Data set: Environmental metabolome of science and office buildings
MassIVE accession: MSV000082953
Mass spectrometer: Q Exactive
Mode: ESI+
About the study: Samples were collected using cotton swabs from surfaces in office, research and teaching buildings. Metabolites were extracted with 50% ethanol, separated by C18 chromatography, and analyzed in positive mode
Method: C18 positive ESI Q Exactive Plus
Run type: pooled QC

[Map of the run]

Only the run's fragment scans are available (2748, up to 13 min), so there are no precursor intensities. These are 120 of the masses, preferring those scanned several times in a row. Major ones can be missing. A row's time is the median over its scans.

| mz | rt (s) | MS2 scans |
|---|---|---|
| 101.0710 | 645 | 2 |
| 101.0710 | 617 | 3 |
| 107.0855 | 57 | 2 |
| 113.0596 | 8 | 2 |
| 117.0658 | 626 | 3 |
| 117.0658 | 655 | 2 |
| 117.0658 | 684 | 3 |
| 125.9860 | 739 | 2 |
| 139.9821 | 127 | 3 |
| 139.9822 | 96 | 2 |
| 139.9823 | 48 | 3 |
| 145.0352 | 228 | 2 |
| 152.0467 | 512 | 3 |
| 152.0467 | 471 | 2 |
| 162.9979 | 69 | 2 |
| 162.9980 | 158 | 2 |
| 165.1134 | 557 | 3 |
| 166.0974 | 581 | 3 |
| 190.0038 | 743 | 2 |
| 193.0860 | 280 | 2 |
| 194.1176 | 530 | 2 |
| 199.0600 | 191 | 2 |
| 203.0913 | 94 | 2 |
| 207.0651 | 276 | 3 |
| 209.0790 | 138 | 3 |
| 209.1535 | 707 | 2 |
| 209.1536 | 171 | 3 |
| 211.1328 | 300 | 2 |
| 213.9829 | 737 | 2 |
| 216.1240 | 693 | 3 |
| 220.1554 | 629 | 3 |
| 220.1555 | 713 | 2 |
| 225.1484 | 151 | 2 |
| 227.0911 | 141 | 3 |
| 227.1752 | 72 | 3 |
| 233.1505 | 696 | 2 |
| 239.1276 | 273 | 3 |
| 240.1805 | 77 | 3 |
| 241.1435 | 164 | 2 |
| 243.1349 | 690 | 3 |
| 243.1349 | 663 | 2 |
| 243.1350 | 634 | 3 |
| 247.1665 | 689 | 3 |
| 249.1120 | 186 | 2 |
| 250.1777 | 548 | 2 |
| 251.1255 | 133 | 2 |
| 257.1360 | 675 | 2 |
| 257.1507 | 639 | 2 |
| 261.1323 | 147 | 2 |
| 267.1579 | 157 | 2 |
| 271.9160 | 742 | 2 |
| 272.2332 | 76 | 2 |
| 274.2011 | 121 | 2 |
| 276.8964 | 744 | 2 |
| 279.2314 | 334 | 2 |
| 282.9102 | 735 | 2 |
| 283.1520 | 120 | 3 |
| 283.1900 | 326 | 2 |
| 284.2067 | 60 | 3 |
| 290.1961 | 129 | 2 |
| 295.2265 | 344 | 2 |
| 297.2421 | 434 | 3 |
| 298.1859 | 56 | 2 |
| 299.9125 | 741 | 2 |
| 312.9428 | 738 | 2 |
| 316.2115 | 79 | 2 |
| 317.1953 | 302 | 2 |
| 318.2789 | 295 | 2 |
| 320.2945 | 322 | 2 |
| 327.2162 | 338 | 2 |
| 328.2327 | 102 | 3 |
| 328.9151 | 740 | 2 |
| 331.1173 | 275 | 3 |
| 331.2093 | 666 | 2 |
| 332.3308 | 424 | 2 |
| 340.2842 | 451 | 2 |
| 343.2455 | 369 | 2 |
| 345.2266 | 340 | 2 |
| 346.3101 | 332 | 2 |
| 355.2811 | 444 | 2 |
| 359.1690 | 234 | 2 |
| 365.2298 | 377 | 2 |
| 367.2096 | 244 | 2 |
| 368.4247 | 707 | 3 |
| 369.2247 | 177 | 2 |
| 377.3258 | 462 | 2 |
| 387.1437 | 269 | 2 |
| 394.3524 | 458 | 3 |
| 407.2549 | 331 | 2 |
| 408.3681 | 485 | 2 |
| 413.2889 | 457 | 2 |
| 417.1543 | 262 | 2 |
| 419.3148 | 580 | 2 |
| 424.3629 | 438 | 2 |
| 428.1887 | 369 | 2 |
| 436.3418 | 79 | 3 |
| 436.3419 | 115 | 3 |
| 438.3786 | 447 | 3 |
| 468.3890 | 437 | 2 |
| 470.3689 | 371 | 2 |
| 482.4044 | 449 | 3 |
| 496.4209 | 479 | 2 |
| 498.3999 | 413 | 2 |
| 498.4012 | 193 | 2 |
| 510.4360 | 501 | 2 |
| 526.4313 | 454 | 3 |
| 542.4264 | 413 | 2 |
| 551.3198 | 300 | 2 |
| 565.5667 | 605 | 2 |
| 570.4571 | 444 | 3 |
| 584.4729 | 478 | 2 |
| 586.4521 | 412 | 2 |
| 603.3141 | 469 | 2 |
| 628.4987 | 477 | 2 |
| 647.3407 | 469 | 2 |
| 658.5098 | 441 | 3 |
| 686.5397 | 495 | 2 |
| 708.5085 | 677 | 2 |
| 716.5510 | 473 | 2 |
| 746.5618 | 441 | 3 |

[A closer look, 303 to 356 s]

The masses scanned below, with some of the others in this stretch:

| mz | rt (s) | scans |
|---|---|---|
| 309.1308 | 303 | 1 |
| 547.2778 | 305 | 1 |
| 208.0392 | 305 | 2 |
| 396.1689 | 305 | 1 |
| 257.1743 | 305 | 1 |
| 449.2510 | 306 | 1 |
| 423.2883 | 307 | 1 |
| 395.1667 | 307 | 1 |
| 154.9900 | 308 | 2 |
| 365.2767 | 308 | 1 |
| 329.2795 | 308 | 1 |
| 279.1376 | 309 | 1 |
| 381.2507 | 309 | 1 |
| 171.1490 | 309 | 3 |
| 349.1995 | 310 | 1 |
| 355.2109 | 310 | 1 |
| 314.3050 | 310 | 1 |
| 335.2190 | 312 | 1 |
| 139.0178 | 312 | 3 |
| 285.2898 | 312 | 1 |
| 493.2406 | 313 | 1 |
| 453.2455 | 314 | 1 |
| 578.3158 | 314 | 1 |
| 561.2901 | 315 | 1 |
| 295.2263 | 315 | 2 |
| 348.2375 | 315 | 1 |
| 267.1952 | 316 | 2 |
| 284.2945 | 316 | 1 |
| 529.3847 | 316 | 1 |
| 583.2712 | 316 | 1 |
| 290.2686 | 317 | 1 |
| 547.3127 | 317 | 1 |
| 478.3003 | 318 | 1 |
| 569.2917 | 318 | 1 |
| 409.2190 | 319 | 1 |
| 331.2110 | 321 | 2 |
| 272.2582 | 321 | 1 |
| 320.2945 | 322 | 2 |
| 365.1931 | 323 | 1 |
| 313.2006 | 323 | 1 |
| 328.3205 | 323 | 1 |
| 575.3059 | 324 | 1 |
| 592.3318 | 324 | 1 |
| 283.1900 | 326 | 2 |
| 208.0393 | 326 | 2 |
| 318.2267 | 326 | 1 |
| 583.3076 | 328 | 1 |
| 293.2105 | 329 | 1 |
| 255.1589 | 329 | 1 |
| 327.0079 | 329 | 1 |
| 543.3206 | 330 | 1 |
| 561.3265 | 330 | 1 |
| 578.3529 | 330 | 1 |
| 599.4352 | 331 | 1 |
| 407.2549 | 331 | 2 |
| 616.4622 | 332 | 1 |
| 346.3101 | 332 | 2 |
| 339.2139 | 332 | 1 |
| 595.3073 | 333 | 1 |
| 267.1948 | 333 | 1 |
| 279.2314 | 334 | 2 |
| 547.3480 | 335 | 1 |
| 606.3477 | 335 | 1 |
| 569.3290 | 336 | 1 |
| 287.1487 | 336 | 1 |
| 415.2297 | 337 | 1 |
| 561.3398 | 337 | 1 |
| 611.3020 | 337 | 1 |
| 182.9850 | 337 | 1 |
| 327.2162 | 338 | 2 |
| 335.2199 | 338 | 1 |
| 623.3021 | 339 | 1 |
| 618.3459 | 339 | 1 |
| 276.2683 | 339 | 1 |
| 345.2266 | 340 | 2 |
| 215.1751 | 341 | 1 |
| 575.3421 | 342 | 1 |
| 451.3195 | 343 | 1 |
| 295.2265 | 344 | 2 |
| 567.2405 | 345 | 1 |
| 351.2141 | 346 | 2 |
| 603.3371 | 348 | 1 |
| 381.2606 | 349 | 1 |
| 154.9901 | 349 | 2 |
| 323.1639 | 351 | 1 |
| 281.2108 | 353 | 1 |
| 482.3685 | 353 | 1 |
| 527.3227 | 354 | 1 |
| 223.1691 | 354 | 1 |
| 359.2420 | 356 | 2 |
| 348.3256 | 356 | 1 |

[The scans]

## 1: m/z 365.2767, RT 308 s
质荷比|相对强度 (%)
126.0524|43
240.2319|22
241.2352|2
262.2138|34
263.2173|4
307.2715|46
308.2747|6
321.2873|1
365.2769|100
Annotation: [M+Na]+ of C19H38N2O3: Lauramidopropyl betaine, CCCCCCCCCCCC(=O)NCCC[N+](C)(C)CC(=O)[O-], or an isomer much like it. Likely class: Carboxylic acids and derivatives.
Peak formulas, by exact mass:
- 365.2769: precursor
- 307.2715: C17H36N2NaO+ loss of C2H2O2
- 262.2138: C15H29NNaO+ loss of C4H9NO2
- 240.2319: C15H30NO+ loss of C4H8NNaO2
- 126.0524: C4H9NNaO2+

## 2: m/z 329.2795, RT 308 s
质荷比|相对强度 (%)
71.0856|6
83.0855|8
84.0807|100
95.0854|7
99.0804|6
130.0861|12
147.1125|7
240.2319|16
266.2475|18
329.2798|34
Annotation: Likely formula C18H36N2O3 ([M+H]+, ion C18H37N2O3+). Likely class: Carboxylic acids and derivatives.
Peak formulas, by exact mass:
- 329.2798: precursor
- 266.2475: C17H32NO+ loss of CH5NO2
- 240.2319: C15H30NO+ loss of C3H7NO2
- 147.1125: C6H15N2O2+ loss of C12H22O
- 130.0861: C6H12NO2+ loss of C12H25NO
- 99.0804: C6H11O+
- 95.0854: C7H11+
- 84.0807: C5H10N+
- 83.0855: C6H11+
- 71.0856: C5H11+
Chance of each structure for C18H36N2O3 [M+H]+:
- Lauroyl Lysine, CCCCCCCCCCCC(=O)NCCCCC(N)C(=O)O: 0.26
- Lys-C12:0, CCCCCCCCCCCC(=O)NC(CCCCN)C(=O)O: 0.08
- other: 0.66

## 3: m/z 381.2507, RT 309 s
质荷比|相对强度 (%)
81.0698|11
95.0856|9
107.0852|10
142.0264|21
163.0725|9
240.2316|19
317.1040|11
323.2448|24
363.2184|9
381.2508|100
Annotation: Appears at about the same time as scan 1, and together they fit one molecule, C19H38N2O3, as [M+Na]+ there and [M+K]+ here. Without that clue: Losses from the precursor: C2H8NO4P to 240.2316. Low-mass fragments fit 107.0852 C8H11+, 95.0856 C7H11+, 81.0698 C6H9+.

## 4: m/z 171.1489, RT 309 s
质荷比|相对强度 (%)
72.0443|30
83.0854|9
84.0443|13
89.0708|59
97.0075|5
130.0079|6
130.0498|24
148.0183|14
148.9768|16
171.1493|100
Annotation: Likely formula C9H18N2O ([M+H]+, ion C9H19N2O+).
Peak formulas, by exact mass:
- 171.1493: precursor
- 89.0708: C3H9N2O+ loss of C6H10
- 84.0443: C4H6NO+ loss of C5H13N
- 83.0854: C6H11+ loss of C3H8N2O
- 72.0443: C3H6NO+ loss of C6H13N
Chance of each structure for C9H18N2O [M+H]+:
- 3-Cyclohexyl-1,1-dimethylurea, CN(C)C(=O)NC1CCCCC1: 0.14
- other: 0.86

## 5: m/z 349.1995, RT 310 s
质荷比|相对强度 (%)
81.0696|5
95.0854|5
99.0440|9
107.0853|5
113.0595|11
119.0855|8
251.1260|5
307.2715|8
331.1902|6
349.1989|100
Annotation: Ion formula probably C20H29O5+. This scan alone may not settle the call.
Peak formulas, by exact mass:
- 349.1989: precursor
- 331.1902: C20H27O4+ loss of H2O
- 119.0855: C9H11+
- 113.0595: C6H9O2+
- 107.0853: C8H11+
- 99.0440: C5H7O2+
- 95.0854: C7H11+
- 81.0696: C6H9+

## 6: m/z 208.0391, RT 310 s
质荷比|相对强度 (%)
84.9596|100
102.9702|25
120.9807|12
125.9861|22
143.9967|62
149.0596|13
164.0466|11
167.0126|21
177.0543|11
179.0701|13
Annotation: Reads as inorganic or metal-containing ion.

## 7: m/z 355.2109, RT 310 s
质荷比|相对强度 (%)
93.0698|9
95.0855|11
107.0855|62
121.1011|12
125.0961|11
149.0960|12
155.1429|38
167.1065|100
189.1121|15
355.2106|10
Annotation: Likely formula C19H30O6 ([M+H]+, ion C19H31O6+). This scan alone may not settle the call.
Peak formulas, by exact mass:
- 355.2106: precursor
- 189.1121: C9H17O4+ loss of C10H14O2
- 167.1065: C10H15O2+ loss of C9H16O4
- 155.1429: C10H19O+
- 149.0960: C10H13O+
- 125.0961: C8H13O+
- 121.1011: C9H13+
- 107.0855: C8H11+
- 95.0855: C7H11+
- 93.0698: C7H9+

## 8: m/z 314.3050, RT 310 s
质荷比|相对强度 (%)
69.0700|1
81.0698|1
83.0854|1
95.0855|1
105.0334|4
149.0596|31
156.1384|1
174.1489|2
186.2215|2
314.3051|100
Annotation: Likely formula C19H40NO2 ([M]+, ion C19H40NO2+).

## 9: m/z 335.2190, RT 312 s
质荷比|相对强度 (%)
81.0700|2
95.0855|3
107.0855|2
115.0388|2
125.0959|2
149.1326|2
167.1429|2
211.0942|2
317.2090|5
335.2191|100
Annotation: Ion formula probably C18H32NaO4+. This scan alone may not settle the call.
Peak formulas, by exact mass:
- 335.2191: precursor
- 317.2090: C18H30NaO3+ loss of H2O
- 211.0942: C9H16NaO4+ loss of C9H16
- 167.1429: C11H19O+ loss of C7H13NaO3
- 149.1326: C11H17+ loss of C7H15NaO4
- 125.0959: C8H13O+
- 115.0388: C5H7O3+
- 107.0855: C8H11+
- 95.0855: C7H11+
- 81.0700: C6H9+

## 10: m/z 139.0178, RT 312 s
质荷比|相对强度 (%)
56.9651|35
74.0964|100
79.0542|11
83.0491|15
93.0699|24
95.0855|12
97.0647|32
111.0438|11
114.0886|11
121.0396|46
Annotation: Unknown.

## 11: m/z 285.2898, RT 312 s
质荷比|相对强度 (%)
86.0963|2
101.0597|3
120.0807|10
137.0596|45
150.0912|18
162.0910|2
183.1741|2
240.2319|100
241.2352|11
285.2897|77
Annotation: [M+H]+ of C17H36N2O; probably N-[3-(Dimethylamino)propyl]dodecanamide, CCCCCCCCCCCC(=O)NCCCN(C)C or a near isomer.
Peak formulas, by exact mass:
- 285.2897: precursor
- 240.2319: C15H30NO+ loss of C2H7N

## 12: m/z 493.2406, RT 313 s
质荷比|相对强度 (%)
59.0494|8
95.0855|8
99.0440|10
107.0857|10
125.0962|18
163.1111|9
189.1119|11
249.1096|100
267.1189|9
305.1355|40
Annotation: Low-mass fragments fit 125.0962 C8H13O+, 107.0857 C8H11+, 99.0440 C5H7O2+, 95.0855 C7H11+, 59.0494 C3H7O+. Candidate ion formulas, none certain: C24H38NaO9+ 0.20.

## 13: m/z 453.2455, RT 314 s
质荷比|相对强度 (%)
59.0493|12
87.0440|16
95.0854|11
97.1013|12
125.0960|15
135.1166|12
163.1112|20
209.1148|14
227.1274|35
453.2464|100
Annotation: Ion formula probably C22H38NaO8+. This ion alone may not settle the call.
Peak formulas, by exact mass:
- 453.2464: precursor
- 227.1274: C12H19O4+
- 209.1148: C10H18NaO3+
- 163.1112: C11H15O+
- 135.1166: C10H15+
- 125.0960: C8H13O+
- 97.1013: C7H13+
- 95.0854: C7H11+
- 87.0440: C4H7O2+
- 59.0493: C3H7O+

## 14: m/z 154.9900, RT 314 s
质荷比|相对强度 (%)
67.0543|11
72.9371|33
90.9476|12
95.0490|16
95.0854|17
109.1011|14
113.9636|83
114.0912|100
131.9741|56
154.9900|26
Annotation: Likely iron adduct ion: FeC4H7N2O+. This scan alone may not settle the call.

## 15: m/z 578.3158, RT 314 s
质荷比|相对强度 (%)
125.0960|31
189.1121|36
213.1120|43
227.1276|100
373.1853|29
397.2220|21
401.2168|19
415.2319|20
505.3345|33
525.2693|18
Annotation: Ion formula probably C27H48NO12+.
Peak formulas, by exact mass:
- 525.2693: C27H41O10+ loss of 2 H2O + NH3
- 415.2319: C21H35O8+ loss of C6H13NO4
- 401.2168: C20H33O8+ loss of C7H15NO4
- 397.2220: C21H33O7+ loss of C6H15NO5
- 373.1853: C18H29O8+
- 227.1276: C12H19O4+
- 213.1120: C11H17O4+
- 189.1121: C9H17O4+
- 125.0960: C8H13O+

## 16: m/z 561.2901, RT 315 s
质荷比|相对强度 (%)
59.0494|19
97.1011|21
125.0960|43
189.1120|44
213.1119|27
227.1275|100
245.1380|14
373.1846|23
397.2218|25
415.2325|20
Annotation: Ion formula probably C27H45O12+.
Peak formulas, by exact mass:
- 415.2325: C21H35O8+ loss of C6H10O4
- 397.2218: C21H33O7+ loss of C6H12O5
- 373.1846: C18H29O8+ loss of C9H16O4
- 245.1380: C12H21O5+
- 227.1275: C12H19O4+
- 213.1119: C11H17O4+
- 189.1120: C9H17O4+
- 125.0960: C8H13O+
- 97.1011: C7H13+
- 59.0494: C3H7O+

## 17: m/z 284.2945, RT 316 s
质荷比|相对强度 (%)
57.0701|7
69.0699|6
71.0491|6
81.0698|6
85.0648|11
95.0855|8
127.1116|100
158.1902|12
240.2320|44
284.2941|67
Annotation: Likely formula C18H37NO ([M+H]+, ion C18H38NO+).
Peak formulas, by exact mass:
- 284.2941: precursor
- 240.2320: C15H30NO+ loss of C3H8
- 158.1902: C10H24N+ loss of C8H14O
- 127.1116: C8H15O+ loss of C10H23N
- 95.0855: C7H11+
- 85.0648: C5H9O+ loss of C13H29N
- 81.0698: C6H9+
- 71.0491: C4H7O+
- 69.0699: C5H9+
- 57.0701: C4H9+

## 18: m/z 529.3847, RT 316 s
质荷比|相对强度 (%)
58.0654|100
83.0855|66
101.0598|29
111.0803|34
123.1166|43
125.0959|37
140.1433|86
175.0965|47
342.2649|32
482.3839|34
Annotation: Likely formula C28H52N2O7 ([M+H]+, ion C28H53N2O7+). This scan alone may not settle the call.
Peak formulas, by exact mass:
- 175.0965: C8H15O4+
- 140.1433: C9H18N+
- 125.0959: C8H13O+
- 123.1166: C9H15+
- 111.0803: C7H11O+
- 101.0598: C5H9O2+
- 83.0855: C6H11+
- 58.0654: C3H8N+

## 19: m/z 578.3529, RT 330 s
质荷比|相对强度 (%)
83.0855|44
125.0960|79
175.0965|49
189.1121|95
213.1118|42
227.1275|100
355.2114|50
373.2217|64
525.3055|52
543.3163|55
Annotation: Ion formula probably C28H52NO11+.
Peak formulas, by exact mass:
- 543.3163: C28H47O10+ loss of H2O + NH3
- 525.3055: C28H45O9+ loss of 2 H2O + NH3
- 373.2217: C19H33O7+
- 355.2114: C19H31O6+
- 227.1275: C12H19O4+
- 213.1118: C11H17O4+
- 189.1121: C9H17O4+
- 175.0965: C8H15O4+
- 125.0960: C8H13O+
- 83.0855: C6H11+

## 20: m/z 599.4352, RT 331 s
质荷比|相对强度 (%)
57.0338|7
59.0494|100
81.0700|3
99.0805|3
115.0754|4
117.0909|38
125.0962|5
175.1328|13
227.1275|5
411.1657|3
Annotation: PPG (10), C30H62O11, [M+H]+, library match (level 2). SMILES CC(O)COC(C)COC(C)COC(C)COC(C)COC(C)COC(C)COC(C)COC(C)COC(C)CO Stereochemistry is not determined. Compound class: Organic oxygen compounds / Organooxygen compounds.
Peak formulas, by exact mass:
- 175.1328: C9H19O3+
- 117.0909: C6H13O2+
- 115.0754: C6H11O2+
- 99.0805: C6H11O+
- 59.0494: C3H7O+
- 57.0338: C3H5O+

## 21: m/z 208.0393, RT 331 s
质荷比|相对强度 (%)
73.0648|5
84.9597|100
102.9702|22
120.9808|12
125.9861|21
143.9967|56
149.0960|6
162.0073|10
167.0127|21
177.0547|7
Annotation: Reads as inorganic or metal-containing ion.

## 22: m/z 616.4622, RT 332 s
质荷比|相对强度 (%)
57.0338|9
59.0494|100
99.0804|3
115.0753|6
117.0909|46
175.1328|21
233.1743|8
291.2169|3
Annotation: Elutes with scan 20, and the two masses fit one molecule, C30H62O11, as [M+H]+ there and [M+NH4]+ here. [M+NH4]+ of C30H62O11, probably PPG (10), CC(O)COC(C)COC(C)COC(C)COC(C)COC(C)COC(C)COC(C)COC(C)COC(C)CO. Likely class: Organooxygen compounds.
Peak formulas, by exact mass:
- 233.1743: C12H25O4+
- 175.1328: C9H19O3+
- 117.0909: C6H13O2+
- 115.0753: C6H11O2+
- 59.0494: C3H7O+
- 57.0338: C3H5O+
Chance of each structure for C30H62O11 [M+NH4]+:
- PPG (10), CC(O)COC(C)COC(C)COC(C)COC(C)COC(C)COC(C)COC(C)COC(C)COC(C)CO: 0.81
- CC(O)COC(C)COC(C)COC(C)COC(C)COCC(C)OCC(C)OCC(C)OCC(C)OCC(C)O: 0.06
- other: 0.13

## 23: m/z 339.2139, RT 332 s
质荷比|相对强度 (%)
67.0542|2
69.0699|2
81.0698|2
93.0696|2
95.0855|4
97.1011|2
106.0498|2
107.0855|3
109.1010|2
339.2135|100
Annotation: Likely formula C17H32O5 ([M+Na]+, ion C17H32NaO5+).
Peak formulas, by exact mass:
- 339.2135: precursor
- 109.1010: C8H13+
- 107.0855: C8H11+
- 97.1011: C7H13+
- 95.0855: C7H11+
- 93.0696: C7H9+
- 81.0698: C6H9+
- 69.0699: C5H9+
- 67.0542: C5H7+

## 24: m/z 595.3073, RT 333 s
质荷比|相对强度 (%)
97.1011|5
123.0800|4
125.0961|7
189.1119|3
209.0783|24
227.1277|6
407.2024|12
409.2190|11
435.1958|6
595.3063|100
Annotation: Low-mass fragments fit 125.0961 C8H13O+, 123.0800 C8H11O+, 97.1011 C7H13+.

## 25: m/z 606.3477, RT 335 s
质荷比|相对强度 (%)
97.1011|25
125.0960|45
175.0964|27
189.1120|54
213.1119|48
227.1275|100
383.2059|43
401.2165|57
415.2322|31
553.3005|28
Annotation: Ion formula probably C29H52NO12+.
Peak formulas, by exact mass:
- 553.3005: C29H45O10+ loss of 2 H2O + NH3
- 415.2322: C21H35O8+ loss of C8H17NO4
- 401.2165: C20H33O8+
- 383.2059: C20H31O7+
- 227.1275: C12H19O4+
- 213.1119: C11H17O4+
- 189.1120: C9H17O4+
- 175.0964: C8H15O4+
- 125.0960: C8H13O+
- 97.1011: C7H13+

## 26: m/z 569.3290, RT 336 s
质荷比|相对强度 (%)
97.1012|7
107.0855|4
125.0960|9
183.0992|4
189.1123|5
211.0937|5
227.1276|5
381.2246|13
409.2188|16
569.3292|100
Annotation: Ion formula probably C28H50NaO10+.
Peak formulas, by exact mass:
- 569.3292: precursor
- 409.2188: C20H34NaO7+ loss of C8H16O3
- 381.2246: C19H34NaO6+ loss of C9H16O4
- 227.1276: C12H19O4+
- 211.0937: C9H16NaO4+
- 189.1123: C9H17O4+
- 183.0992: C8H16NaO3+
- 125.0960: C8H13O+
- 107.0855: C8H11+
- 97.1012: C7H13+

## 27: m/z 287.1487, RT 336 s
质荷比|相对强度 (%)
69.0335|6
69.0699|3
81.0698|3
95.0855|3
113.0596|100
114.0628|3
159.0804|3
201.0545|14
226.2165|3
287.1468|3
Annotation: [M+H]+ of C14H22O6; best candidate, uncertain: C=C(C)C(=O)OCCOCCOCCOC(=O)C(=C)C.
Peak formulas, by exact mass:
- 287.1468: precursor
- 113.0596: C6H9O2+ loss of C8H14O4
- 69.0335: C4H5O+
Chance of each structure for C14H22O6 [M+H]+:
- C=C(C)C(=O)OCCOCCOCCOC(=O)C(=C)C: 0.65
- other: 0.35

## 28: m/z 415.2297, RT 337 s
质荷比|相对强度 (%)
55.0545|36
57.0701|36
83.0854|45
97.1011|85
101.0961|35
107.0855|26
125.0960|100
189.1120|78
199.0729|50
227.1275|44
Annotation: Low-mass fragments fit 125.0960 C8H13O+, 107.0855 C8H11+, 101.0961 C6H13O+, 97.1011 C7H13+, 83.0854 C6H11+, 57.0701 C4H9+, 55.0545 C4H7+. Candidate ion formulas, none certain: C19H36NaO8+ 0.45.

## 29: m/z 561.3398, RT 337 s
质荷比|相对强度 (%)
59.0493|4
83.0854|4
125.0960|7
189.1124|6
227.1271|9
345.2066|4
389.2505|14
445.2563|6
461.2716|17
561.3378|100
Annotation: Likely formula C30H50O8 ([M+Na]+, ion C30H50NaO8+). This scan alone may not settle the call.
Peak formulas, by exact mass:
- 561.3378: precursor
- 445.2563: C24H38NaO6+ loss of C6H12O2
- 389.2505: C18H38NaO7+ loss of C12H12O
- 345.2066: C21H29O4+
- 227.1271: C12H19O4+
- 189.1124: C9H17O4+
- 125.0960: C8H13O+
- 83.0854: C6H11+
- 59.0493: C3H7O+

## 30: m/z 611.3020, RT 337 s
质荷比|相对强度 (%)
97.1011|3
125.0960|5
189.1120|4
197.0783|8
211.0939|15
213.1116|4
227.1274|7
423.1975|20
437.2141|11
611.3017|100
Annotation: Ion formula probably C29H48NaO12+.
Peak formulas, by exact mass:
- 611.3017: precursor
- 437.2141: C21H34NaO8+ loss of C8H14O4
- 423.1975: C20H32NaO8+ loss of C9H16O4
- 227.1274: C12H19O4+
- 213.1116: C11H17O4+
- 211.0939: C9H16NaO4+
- 197.0783: C8H14NaO4+
- 189.1120: C9H17O4+
- 125.0960: C8H13O+
- 97.1011: C7H13+

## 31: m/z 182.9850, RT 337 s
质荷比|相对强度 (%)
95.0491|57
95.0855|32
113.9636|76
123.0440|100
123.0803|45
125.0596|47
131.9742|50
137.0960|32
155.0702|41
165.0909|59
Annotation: Likely iron adduct ion: FeC5H7N2O2+. This scan alone may not settle the call.

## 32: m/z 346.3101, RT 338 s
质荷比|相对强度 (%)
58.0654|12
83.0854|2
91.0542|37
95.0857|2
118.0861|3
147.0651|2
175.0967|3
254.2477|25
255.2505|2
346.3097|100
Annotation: [M]+ of C23H40NO; probably CC(=O)CCCCCCCCCCCC[N+](C)(C)Cc1ccccc1 or a near isomer. Likely class: Benzene and substituted derivatives.
Peak formulas, by exact mass:
- 346.3097: precursor
- 254.2477: C16H32NO+ loss of C7H8
- 95.0857: C7H11+
- 91.0542: C7H7+
- 83.0854: C6H11+
- 58.0654: C3H8N+

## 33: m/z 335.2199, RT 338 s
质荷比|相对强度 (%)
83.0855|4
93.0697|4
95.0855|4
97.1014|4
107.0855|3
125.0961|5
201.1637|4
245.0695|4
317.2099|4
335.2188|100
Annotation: Ion formula probably C18H32NaO4+. This scan alone may not settle the call.
Peak formulas, by exact mass:
- 335.2188: precursor
- 201.1637: C15H21+
- 125.0961: C8H13O+
- 107.0855: C8H11+
- 97.1014: C7H13+
- 95.0855: C7H11+
- 93.0697: C7H9+
- 83.0855: C6H11+

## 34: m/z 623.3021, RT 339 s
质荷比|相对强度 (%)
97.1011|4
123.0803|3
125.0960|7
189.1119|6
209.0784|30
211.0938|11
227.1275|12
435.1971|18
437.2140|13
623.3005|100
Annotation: Ion formula probably C30H48NaO12+.
Peak formulas, by exact mass:
- 623.3005: precursor
- 437.2140: C21H34NaO8+ loss of C9H14O4
- 227.1275: C12H19O4+
- 211.0938: C9H16NaO4+
- 209.0784: C9H14NaO4+
- 189.1119: C9H17O4+
- 125.0960: C8H13O+
- 123.0803: C8H11O+
- 97.1011: C7H13+

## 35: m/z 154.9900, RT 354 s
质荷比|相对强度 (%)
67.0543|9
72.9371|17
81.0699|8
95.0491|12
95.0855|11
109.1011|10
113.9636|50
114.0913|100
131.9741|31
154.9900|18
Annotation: Likely iron adduct ion: FeC4H7N2O+. This scan alone may not settle the call.

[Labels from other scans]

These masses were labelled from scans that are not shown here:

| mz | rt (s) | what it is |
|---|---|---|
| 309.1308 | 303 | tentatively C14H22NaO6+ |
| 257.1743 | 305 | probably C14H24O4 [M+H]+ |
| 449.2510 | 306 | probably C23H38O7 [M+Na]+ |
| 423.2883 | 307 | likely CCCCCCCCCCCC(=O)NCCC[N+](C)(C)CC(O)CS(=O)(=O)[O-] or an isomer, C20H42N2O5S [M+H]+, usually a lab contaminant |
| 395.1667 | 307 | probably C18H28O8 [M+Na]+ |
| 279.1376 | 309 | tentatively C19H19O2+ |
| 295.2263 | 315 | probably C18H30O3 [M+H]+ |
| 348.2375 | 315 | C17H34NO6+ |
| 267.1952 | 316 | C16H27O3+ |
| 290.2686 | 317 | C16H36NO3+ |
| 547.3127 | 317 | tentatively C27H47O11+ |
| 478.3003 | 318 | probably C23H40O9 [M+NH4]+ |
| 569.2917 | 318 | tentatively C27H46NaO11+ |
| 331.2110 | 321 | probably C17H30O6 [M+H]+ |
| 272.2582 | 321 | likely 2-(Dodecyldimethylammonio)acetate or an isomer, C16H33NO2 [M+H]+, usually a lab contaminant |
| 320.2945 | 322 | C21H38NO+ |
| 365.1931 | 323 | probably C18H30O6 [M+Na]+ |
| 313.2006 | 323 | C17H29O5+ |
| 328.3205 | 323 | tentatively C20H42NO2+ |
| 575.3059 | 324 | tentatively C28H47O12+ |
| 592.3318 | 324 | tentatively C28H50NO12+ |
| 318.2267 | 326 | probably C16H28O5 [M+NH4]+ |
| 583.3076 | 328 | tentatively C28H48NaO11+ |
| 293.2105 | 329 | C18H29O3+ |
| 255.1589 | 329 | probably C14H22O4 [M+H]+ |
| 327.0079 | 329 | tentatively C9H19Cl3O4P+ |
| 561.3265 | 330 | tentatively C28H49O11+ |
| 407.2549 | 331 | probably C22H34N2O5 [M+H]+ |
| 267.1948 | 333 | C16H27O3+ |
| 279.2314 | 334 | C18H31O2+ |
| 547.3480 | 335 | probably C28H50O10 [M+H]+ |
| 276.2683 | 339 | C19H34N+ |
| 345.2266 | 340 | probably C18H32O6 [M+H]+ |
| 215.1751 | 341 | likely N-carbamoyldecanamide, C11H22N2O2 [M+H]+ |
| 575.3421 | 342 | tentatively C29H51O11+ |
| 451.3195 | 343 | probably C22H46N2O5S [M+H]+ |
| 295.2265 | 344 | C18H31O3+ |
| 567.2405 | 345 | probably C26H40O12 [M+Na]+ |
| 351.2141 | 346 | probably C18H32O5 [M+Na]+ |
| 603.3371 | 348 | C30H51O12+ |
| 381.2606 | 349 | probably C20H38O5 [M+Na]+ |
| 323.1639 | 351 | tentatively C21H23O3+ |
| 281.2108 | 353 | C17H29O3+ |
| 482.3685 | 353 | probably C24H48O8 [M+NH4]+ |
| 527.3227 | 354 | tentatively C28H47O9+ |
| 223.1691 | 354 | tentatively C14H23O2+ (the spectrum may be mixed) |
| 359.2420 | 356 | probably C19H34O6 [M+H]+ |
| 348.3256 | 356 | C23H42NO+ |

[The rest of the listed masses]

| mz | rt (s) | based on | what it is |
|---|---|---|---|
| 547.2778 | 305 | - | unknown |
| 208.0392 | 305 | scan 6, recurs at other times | probably an inorganic or metal-containing ion (perhaps background, or a peak's tail) |
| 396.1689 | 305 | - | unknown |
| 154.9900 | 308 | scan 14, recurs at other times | probably an iron adduct ion (perhaps background, or a peak's tail) |
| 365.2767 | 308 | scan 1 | Lauramidopropyl betaine or an isomer, C19H38N2O3 [M+Na]+, usually a lab contaminant |
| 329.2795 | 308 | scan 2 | probably C18H36N2O3 [M+H]+ |
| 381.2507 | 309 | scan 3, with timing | probably [M+K]+ of the molecule that gives 365.2767 (Lauramidopropyl betaine or an isomer), usually a lab contaminant |
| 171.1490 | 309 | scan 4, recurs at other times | probably C9H18N2O [M+H]+ (perhaps background, or a peak's tail) |
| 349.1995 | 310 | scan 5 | tentatively C20H29O5+ |
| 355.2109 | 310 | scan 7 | probably C19H30O6 [M+H]+ |
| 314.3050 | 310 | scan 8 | probably C19H40NO2 [M]+ |
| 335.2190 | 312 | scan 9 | tentatively C18H32NaO4+ |
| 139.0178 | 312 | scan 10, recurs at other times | unknown (perhaps background, or a peak's tail) |
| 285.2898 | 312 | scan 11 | likely N-[3-(Dimethylamino)propyl]dodecanamide or an isomer, C17H36N2O [M+H]+, usually a lab contaminant |
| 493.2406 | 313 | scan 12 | unknown |
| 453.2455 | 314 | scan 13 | tentatively C22H38NaO8+ |
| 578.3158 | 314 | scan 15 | tentatively C27H48NO12+ |
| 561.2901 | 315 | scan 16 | tentatively C27H45O12+ |
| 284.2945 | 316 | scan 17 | probably C18H37NO [M+H]+ |
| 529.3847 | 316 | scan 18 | probably C28H52N2O7 [M+H]+ |
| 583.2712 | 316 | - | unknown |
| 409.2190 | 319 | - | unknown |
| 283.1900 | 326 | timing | probably [M+H-H2O]+ of the molecule that gives 318.2267 (C16H28O5) |
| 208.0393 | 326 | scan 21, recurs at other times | probably an inorganic or metal-containing ion (perhaps background, or a peak's tail) |
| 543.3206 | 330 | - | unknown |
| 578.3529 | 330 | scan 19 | tentatively C28H52NO11+ |
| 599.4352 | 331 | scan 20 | putatively PPG (10), C30H62O11 [M+H]+, usually a lab contaminant |
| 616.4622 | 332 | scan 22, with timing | probably [M+NH4]+ of the molecule that gives 599.4352 (putatively PPG (10)), usually a lab contaminant |
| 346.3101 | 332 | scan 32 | likely CC(=O)CCCCCCCCCCCC[N+](C)(C)Cc1ccccc1 or an isomer, C23H40NO [M]+, usually a lab contaminant |
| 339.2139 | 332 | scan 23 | probably C17H32O5 [M+Na]+ |
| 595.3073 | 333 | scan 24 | unknown |
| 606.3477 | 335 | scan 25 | tentatively C29H52NO12+ |
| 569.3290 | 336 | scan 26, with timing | probably [M+Na]+ of the molecule that gives 547.3480 (C28H50O10) |
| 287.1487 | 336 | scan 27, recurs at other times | tentatively C=C(C)C(=O)OCCOCCOCCOC(=O)C(=C)C, C14H22O6 [M+H]+, usually a lab contaminant (perhaps background, or a peak's tail) |
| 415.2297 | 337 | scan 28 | unknown |
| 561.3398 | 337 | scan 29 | probably C30H50O8 [M+Na]+ |
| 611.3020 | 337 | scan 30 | tentatively C29H48NaO12+ |
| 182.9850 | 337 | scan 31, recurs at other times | probably an iron adduct ion (perhaps background, or a peak's tail) |
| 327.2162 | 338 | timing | probably [M+H-H2O]+ of the molecule that gives 345.2266 (C18H32O6) |
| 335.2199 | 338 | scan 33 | tentatively C18H32NaO4+ |
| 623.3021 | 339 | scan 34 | tentatively C30H48NaO12+ |
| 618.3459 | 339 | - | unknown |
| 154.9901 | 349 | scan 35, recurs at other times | probably an iron adduct ion (perhaps background, or a peak's tail) |

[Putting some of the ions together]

- At 308 s, 2 masses probably come from one molecule, Lauramidopropyl betaine or an isomer (C19H38N2O3), usually a lab contaminant: 365.2767 [M+Na]+ and 381.2507 [M+K]+.
- At 326 s, 2 masses probably come from one molecule, C16H28O5: 318.2267 [M+NH4]+ and 283.1900 [M+H-H2O]+.
- At 331 s, 2 masses probably come from one molecule, putatively PPG (10) (C30H62O11), usually a lab contaminant: 599.4352 [M+H]+ and 616.4622 [M+NH4]+.
- At 335 s, 2 masses probably come from one molecule, C28H50O10: 547.3480 [M+H]+ and 569.3290 [M+Na]+.
- At 340 s, 2 masses probably come from one molecule, C18H32O6: 345.2266 [M+H]+ and 327.2162 [M+H-H2O]+.